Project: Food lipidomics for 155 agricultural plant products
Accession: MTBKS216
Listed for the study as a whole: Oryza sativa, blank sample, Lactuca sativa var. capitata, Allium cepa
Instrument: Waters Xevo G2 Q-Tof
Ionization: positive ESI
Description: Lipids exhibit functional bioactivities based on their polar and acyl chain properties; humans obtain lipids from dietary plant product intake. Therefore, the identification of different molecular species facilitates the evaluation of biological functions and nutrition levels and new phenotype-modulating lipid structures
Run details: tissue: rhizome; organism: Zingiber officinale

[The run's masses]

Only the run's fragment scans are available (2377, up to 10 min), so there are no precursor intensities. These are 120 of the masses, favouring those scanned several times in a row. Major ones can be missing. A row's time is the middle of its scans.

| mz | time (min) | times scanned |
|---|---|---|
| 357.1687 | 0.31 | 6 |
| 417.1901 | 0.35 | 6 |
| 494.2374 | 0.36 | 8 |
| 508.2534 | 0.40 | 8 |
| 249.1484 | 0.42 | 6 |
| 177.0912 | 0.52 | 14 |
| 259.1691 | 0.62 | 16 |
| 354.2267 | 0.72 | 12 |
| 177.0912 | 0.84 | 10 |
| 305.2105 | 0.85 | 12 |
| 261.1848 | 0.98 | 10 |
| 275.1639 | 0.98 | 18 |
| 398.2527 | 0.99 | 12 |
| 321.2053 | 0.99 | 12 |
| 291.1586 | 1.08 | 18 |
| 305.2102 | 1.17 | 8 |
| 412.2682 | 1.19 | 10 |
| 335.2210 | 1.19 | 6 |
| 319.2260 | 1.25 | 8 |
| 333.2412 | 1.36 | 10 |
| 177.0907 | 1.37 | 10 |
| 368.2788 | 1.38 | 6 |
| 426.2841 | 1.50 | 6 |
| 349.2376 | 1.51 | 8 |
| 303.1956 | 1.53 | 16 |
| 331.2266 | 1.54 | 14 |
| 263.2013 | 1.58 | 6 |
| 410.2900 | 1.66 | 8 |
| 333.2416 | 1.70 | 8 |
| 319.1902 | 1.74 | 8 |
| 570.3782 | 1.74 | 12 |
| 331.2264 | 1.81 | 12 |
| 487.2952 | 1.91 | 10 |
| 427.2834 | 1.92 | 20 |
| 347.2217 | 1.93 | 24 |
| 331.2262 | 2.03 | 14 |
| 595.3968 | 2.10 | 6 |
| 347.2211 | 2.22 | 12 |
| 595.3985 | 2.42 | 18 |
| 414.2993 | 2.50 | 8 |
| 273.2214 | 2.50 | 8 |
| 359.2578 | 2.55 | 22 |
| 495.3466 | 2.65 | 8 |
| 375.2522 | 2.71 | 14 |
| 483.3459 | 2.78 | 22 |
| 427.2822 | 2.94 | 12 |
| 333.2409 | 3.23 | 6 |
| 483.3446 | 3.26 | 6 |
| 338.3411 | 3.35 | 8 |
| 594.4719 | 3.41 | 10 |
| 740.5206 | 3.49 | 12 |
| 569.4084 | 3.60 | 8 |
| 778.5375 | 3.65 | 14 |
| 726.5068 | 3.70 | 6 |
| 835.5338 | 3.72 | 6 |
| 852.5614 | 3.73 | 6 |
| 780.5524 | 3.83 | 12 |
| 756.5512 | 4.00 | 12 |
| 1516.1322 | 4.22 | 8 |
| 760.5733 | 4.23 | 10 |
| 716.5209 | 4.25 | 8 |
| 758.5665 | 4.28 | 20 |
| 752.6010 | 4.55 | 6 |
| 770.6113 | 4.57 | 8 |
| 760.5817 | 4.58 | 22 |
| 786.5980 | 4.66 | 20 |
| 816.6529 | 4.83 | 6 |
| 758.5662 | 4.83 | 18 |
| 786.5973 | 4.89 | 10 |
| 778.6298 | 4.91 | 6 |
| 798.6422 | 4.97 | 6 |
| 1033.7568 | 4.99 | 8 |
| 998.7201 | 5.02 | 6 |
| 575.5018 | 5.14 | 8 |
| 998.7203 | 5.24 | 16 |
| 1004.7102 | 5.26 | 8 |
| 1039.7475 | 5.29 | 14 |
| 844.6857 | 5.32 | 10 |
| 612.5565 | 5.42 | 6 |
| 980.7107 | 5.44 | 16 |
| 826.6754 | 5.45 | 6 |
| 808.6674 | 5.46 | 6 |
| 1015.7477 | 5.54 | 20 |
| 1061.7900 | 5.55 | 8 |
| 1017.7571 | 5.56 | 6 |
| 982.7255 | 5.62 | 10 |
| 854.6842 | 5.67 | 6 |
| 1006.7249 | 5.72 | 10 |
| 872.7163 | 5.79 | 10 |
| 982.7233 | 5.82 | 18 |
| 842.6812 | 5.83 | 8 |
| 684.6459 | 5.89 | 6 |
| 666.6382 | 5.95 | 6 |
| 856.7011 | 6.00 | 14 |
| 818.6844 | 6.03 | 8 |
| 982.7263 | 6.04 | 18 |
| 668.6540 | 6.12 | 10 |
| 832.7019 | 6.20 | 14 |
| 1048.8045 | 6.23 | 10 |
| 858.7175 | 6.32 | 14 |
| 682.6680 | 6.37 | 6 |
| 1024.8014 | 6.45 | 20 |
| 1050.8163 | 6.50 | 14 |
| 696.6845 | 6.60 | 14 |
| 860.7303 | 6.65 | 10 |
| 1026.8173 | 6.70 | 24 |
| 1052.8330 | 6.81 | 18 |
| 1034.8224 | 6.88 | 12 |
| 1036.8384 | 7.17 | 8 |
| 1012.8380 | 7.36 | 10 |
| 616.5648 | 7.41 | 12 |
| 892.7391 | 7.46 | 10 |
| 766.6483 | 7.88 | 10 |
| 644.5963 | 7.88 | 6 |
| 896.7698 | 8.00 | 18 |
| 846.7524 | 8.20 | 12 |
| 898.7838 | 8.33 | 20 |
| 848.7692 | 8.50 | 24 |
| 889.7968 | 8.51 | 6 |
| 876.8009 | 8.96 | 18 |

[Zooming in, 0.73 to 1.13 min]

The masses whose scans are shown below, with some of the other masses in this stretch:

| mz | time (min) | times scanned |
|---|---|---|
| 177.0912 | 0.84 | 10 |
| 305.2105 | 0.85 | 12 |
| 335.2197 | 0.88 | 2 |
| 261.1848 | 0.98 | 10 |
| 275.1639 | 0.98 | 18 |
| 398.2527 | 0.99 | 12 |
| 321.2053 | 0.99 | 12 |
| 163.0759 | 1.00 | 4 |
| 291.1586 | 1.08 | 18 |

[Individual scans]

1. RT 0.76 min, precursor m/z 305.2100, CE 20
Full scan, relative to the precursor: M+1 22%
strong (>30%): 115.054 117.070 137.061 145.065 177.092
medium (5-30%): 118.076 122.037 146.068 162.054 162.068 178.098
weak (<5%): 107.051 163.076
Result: [M+H-H2O]+ of C19H30O4, probably 8-Gingerol, CCCCCCCC(O)CC(=O)CCc1ccc(O)c(OC)c1. Likely class: Phenols.
Fragment ions: 115.054 = C9H7+ loss of C10H22O3; 117.070 = C9H9+ loss of C10H20O3; 137.061 = C8H9O2+ loss of C11H20O; 145.065 = C10H9O+ loss of C9H20O2; 163.076 = C10H11O2+ loss of C9H18O; 177.092 = C11H13O2+ loss of C8H16O
Structure candidates for C19H30O4 [M+H-H2O]+, most likely first: 8-Gingerol, CCCCCCCC(O)CC(=O)CCc1ccc(O)c(OC)c1 72%; other 28%

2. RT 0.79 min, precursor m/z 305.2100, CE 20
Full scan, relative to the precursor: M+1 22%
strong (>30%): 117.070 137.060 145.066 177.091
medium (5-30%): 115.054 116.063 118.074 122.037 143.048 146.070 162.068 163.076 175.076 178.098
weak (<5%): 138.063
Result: [M+H-H2O]+ of C19H30O4, probably 8-Gingerol, CCCCCCCC(O)CC(=O)CCc1ccc(O)c(OC)c1. Likely class: Phenols.
Fragment ions: 115.054 = C9H7+ loss of C10H22O3; 117.070 = C9H9+ loss of C10H20O3; 137.060 = C8H9O2+ loss of C11H20O; 143.048 = C10H7O+; 145.066 = C10H9O+ loss of C9H20O2; 163.076 = C10H11O2+ loss of C9H18O; 175.076 = C11H11O2+ loss of C8H18O; 177.091 = C11H13O2+ loss of C8H16O
Structure candidates for C19H30O4 [M+H-H2O]+, most likely first: 8-Gingerol, CCCCCCCC(O)CC(=O)CCc1ccc(O)c(OC)c1 73%; other 27%

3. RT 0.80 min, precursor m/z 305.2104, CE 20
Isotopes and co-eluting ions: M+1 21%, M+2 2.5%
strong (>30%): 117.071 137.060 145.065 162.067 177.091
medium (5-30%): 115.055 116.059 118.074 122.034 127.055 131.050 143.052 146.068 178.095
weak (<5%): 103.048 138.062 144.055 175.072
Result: [M+H-H2O]+ of C19H30O4, probably 8-Gingerol, CCCCCCCC(O)CC(=O)CCc1ccc(O)c(OC)c1.
Fragment ions: 115.055 = C9H7+ loss of C10H22O3; 117.071 = C9H9+ loss of C10H20O3; 127.055 = C10H7+; 131.050 = C9H7O+ loss of C10H22O2; 137.060 = C8H9O2+ loss of C11H20O; 145.065 = C10H9O+ loss of C9H20O2; 177.091 = C11H13O2+ loss of C8H16O
Structure candidates for C19H30O4 [M+H-H2O]+, most likely first: 8-Gingerol, CCCCCCCC(O)CC(=O)CCc1ccc(O)c(OC)c1 73%; other 27%

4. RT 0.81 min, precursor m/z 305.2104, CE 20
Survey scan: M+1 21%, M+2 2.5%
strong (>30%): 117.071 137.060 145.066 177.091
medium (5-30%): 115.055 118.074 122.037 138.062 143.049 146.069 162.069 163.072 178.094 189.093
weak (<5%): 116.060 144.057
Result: [M+H-H2O]+ of C19H30O4, probably 8-Gingerol, CCCCCCCC(O)CC(=O)CCc1ccc(O)c(OC)c1. Likely class: Phenols.
Fragment ions: 115.055 = C9H7+ loss of C10H22O3; 117.071 = C9H9+ loss of C10H20O3; 137.060 = C8H9O2+ loss of C11H20O; 143.049 = C10H7O+; 145.066 = C10H9O+ loss of C9H20O2; 177.091 = C11H13O2+ loss of C8H16O; 189.093 = C12H13O2+ loss of C7H16O
Structure candidates for C19H30O4 [M+H-H2O]+, most likely first: 8-Gingerol, CCCCCCCC(O)CC(=O)CCc1ccc(O)c(OC)c1 73%; other 27%

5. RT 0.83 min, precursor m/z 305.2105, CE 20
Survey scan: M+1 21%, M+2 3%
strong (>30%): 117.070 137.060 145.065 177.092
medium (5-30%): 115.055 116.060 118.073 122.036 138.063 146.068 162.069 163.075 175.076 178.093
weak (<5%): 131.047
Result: [M+H-H2O]+ of C19H30O4, probably 8-Gingerol, CCCCCCCC(O)CC(=O)CCc1ccc(O)c(OC)c1. Likely class: Phenols.
Fragment ions: 115.055 = C9H7+ loss of C10H22O3; 117.070 = C9H9+ loss of C10H20O3; 137.060 = C8H9O2+ loss of C11H20O; 145.065 = C10H9O+ loss of C9H20O2; 175.076 = C11H11O2+ loss of C8H18O; 177.092 = C11H13O2+ loss of C8H16O
Structure candidates for C19H30O4 [M+H-H2O]+, most likely first: 8-Gingerol, CCCCCCCC(O)CC(=O)CCc1ccc(O)c(OC)c1 73%; other 27%

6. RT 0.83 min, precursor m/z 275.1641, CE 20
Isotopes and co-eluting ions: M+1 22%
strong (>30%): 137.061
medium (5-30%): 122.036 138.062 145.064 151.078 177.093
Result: Tentative composition C17H23O3+. This scan alone may not settle the call.
Fragment ions: 137.061 = C8H9O2+ loss of C9H14O; 145.064 = C10H9O+ loss of C7H14O2

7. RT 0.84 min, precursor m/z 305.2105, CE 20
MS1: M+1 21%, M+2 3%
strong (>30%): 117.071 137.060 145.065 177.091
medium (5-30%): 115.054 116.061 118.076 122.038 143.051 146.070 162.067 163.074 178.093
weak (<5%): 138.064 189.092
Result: [M+H-H2O]+ of C19H30O4, probably 8-Gingerol, CCCCCCCC(O)CC(=O)CCc1ccc(O)c(OC)c1. Likely class: Phenols.
Fragment ions: 115.054 = C9H7+ loss of C10H22O3; 117.071 = C9H9+ loss of C10H20O3; 137.060 = C8H9O2+ loss of C11H20O; 145.065 = C10H9O+ loss of C9H20O2; 163.074 = C10H11O2+ loss of C9H18O; 177.091 = C11H13O2+ loss of C8H16O; 189.092 = C12H13O2+ loss of C7H16O
Structure candidates for C19H30O4 [M+H-H2O]+, most likely first: 8-Gingerol, CCCCCCCC(O)CC(=O)CCc1ccc(O)c(OC)c1 73%; other 27%

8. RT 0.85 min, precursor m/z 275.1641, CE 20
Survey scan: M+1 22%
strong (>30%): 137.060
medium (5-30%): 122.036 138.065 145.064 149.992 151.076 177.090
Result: The ion is C17H23O3+.
Fragment ions: 137.060 = C8H9O2+ loss of C9H14O; 145.064 = C10H9O+ loss of C7H14O2; 151.076 = C9H11O2+ loss of C8H12O; 177.090 = C11H13O2+ loss of C6H10O

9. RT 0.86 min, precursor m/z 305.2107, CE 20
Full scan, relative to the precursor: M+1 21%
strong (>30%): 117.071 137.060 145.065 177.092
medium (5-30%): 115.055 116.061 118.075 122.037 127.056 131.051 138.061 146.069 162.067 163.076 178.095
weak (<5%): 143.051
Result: [M+H-H2O]+ of C19H30O4, probably 8-Gingerol, CCCCCCCC(O)CC(=O)CCc1ccc(O)c(OC)c1. Likely class: Phenols.
Fragment ions: 115.055 = C9H7+ loss of C10H22O3; 117.071 = C9H9+ loss of C10H20O3; 137.060 = C8H9O2+ loss of C11H20O; 145.065 = C10H9O+ loss of C9H20O2; 163.076 = C10H11O2+ loss of C9H18O; 177.092 = C11H13O2+ loss of C8H16O
Structure candidates for C19H30O4 [M+H-H2O]+, most likely first: 8-Gingerol, CCCCCCCC(O)CC(=O)CCc1ccc(O)c(OC)c1 73%; other 27%

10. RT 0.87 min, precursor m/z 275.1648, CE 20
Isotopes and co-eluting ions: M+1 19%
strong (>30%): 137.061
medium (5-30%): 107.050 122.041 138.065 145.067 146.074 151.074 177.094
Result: The ion is C17H23O3+.
Fragment ions: 107.050 = C7H7O+ loss of C10H16O2; 137.061 = C8H9O2+ loss of C9H14O; 151.074 = C9H11O2+ loss of C8H12O

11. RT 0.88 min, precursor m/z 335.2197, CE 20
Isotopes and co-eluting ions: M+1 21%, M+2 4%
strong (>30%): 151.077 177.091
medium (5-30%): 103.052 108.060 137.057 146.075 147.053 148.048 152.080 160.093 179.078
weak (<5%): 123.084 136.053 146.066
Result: Ion C20H31O4+, likely [M+H]+ of C20H30O4; structure open. This scan alone may not settle the call.
Fragment ions: 151.077 = C9H11O2+ loss of C11H20O2; 177.091 = C11H13O2+ loss of C9H18O2

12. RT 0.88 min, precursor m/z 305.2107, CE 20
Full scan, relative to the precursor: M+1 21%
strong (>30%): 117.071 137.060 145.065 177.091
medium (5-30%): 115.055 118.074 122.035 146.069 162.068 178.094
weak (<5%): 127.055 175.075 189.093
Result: [M+H-H2O]+ of C19H30O4, probably 8-Gingerol, CCCCCCCC(O)CC(=O)CCc1ccc(O)c(OC)c1. Likely class: Phenols.
Fragment ions: 115.055 = C9H7+ loss of C10H22O3; 117.071 = C9H9+ loss of C10H20O3; 127.055 = C10H7+; 137.060 = C8H9O2+ loss of C11H20O; 145.065 = C10H9O+ loss of C9H20O2; 175.075 = C11H11O2+ loss of C8H18O; 177.091 = C11H13O2+ loss of C8H16O
Structure candidates for C19H30O4 [M+H-H2O]+, most likely first: 8-Gingerol, CCCCCCCC(O)CC(=O)CCc1ccc(O)c(OC)c1 73%; other 27%

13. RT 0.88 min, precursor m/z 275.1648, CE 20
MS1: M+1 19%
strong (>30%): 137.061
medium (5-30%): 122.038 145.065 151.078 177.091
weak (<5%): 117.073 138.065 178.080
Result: Tentative composition C17H23O3+. This scan alone may not settle the call.
Fragment ions: 137.061 = C8H9O2+ loss of C9H14O; 145.065 = C10H9O+ loss of C7H14O2; 177.091 = C11H13O2+ loss of C6H10O

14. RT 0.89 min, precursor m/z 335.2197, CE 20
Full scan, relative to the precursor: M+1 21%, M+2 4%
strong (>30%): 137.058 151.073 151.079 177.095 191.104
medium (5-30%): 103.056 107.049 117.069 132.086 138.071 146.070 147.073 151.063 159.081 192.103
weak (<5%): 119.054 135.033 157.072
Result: The ion is C20H31O4+. This scan alone may not settle the call. Some main peaks are unassigned, so the spectrum may be mixed.

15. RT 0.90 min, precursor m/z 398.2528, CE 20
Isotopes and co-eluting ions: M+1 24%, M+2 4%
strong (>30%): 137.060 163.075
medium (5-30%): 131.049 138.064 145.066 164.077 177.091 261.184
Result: [M+NH4]+ of C21H32O6; a weak lead is Diacetoxy-6-gingerdiol, CCCCCC(CC(CCc1ccc(O)c(OC)c1)OC(C)=O)OC(C)=O or something close to it.
Fragment ions: 131.049 = C9H7O+; 137.060 = C8H9O2+; 145.066 = C10H9O+; 163.075 = C10H11O2+; 177.091 = C11H13O2+; 261.184 = C17H25O2+ loss of C4H11NO4

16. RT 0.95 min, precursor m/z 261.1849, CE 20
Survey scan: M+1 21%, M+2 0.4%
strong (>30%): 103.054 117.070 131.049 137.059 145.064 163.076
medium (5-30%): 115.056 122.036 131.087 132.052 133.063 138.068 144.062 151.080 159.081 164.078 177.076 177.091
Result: Tentatively Paradol, CCCCCCCC(=O)CCc1ccc(O)c(OC)c1 (C17H26O3, [M+H-H2O]+).
Fragment ions: 103.054 = C8H7+ loss of C9H18O2; 117.070 = C9H9+ loss of C8H16O2; 131.049 = C9H7O+ loss of C8H18O; 131.087 = C10H11+ loss of C7H14O2; 137.059 = C8H9O2+ loss of C9H16; 145.064 = C10H9O+ loss of C7H16O; 159.081 = C11H11O+ loss of C6H14O; 163.076 = C10H11O2+ loss of C7H14; 177.091 = C11H13O2+ loss of C6H12
Structure candidates for C17H26O3 [M+H-H2O]+, most likely first: Paradol, CCCCCCCC(=O)CCc1ccc(O)c(OC)c1 65%; other 35%

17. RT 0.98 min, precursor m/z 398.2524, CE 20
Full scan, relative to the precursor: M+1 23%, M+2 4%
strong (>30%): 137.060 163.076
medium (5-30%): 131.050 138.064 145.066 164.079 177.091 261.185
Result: [M+NH4]+ of C21H32O6; a weak lead is Diacetoxy-6-gingerdiol, CCCCCC(CC(CCc1ccc(O)c(OC)c1)OC(C)=O)OC(C)=O or something close to it. Likely class: Fatty Acyls.
Fragment ions: 131.050 = C9H7O+; 137.060 = C8H9O2+; 145.066 = C10H9O+; 163.076 = C10H11O2+; 177.091 = C11H13O2+; 261.185 = C17H25O2+ loss of C4H11NO4

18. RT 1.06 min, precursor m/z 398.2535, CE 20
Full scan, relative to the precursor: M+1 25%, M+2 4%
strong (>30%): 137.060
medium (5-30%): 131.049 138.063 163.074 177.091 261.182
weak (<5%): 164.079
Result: [M+NH4]+ of C21H32O6; a weak lead is Diacetoxy-6-gingerdiol, CCCCCC(CC(CCc1ccc(O)c(OC)c1)OC(C)=O)OC(C)=O or something close to it. Likely class: Fatty Acyls.
Fragment ions: 131.049 = C9H7O+; 137.060 = C8H9O2+; 163.074 = C10H11O2+; 177.091 = C11H13O2+

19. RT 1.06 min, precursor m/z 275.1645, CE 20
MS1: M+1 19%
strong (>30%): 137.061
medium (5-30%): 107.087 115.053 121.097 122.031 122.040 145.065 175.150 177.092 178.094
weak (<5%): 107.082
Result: Tentative composition C17H23O3+.
Fragment ions: 115.053 = C9H7+ loss of C8H16O3; 137.061 = C8H9O2+ loss of C9H14O; 145.065 = C10H9O+ loss of C7H14O2; 177.092 = C11H13O2+ loss of C6H10O

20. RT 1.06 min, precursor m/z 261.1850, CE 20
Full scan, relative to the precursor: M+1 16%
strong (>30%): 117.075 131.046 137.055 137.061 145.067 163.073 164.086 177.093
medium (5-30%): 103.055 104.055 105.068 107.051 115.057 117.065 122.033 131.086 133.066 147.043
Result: Tentative composition C17H25O2+. Some main peaks are unassigned, so the spectrum may be mixed.

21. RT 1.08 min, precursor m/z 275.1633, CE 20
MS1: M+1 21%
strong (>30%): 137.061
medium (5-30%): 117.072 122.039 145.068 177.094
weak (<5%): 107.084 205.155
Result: Tentative composition C17H23O3+. This scan alone may not settle the call.
Fragment ions: 137.061 = C8H9O2+ loss of C9H14O

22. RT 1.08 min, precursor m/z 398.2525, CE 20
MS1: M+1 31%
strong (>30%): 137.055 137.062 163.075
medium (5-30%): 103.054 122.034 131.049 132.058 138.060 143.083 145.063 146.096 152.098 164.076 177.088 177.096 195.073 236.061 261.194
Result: Tentative composition C21H36NO6+. Some main peaks are unassigned, so the spectrum may be mixed.

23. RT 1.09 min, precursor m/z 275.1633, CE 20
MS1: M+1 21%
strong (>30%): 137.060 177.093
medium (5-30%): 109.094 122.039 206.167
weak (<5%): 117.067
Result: Tentative composition C17H23O3+. This scan alone may not settle the call.
Fragment ions: 137.060 = C8H9O2+ loss of C9H14O

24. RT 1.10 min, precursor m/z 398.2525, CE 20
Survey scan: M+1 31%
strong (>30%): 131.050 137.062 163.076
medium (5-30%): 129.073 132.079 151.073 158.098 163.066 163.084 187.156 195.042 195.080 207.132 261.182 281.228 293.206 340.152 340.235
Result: Tentative composition C21H36NO6+. Some main peaks are unassigned, so the spectrum may be mixed.

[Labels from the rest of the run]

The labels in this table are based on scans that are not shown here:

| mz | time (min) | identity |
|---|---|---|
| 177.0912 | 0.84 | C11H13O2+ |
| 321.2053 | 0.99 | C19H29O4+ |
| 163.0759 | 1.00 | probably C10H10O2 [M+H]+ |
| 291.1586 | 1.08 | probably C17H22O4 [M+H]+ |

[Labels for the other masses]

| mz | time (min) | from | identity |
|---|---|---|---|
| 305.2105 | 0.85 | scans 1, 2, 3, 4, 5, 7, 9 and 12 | likely 8-Gingerol, C19H30O4 [M+H-H2O]+ |
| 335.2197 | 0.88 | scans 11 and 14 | probably C20H30O4 [M+H]+ |
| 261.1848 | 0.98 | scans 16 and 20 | tentatively Paradol, C17H26O3 [M+H-H2O]+ |
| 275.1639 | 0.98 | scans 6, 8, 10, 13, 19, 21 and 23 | tentatively C17H23O3+ |
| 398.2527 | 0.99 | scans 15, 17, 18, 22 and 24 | tentatively Diacetoxy-6-gingerdiol or an isomer, C21H32O6 [M+NH4]+ |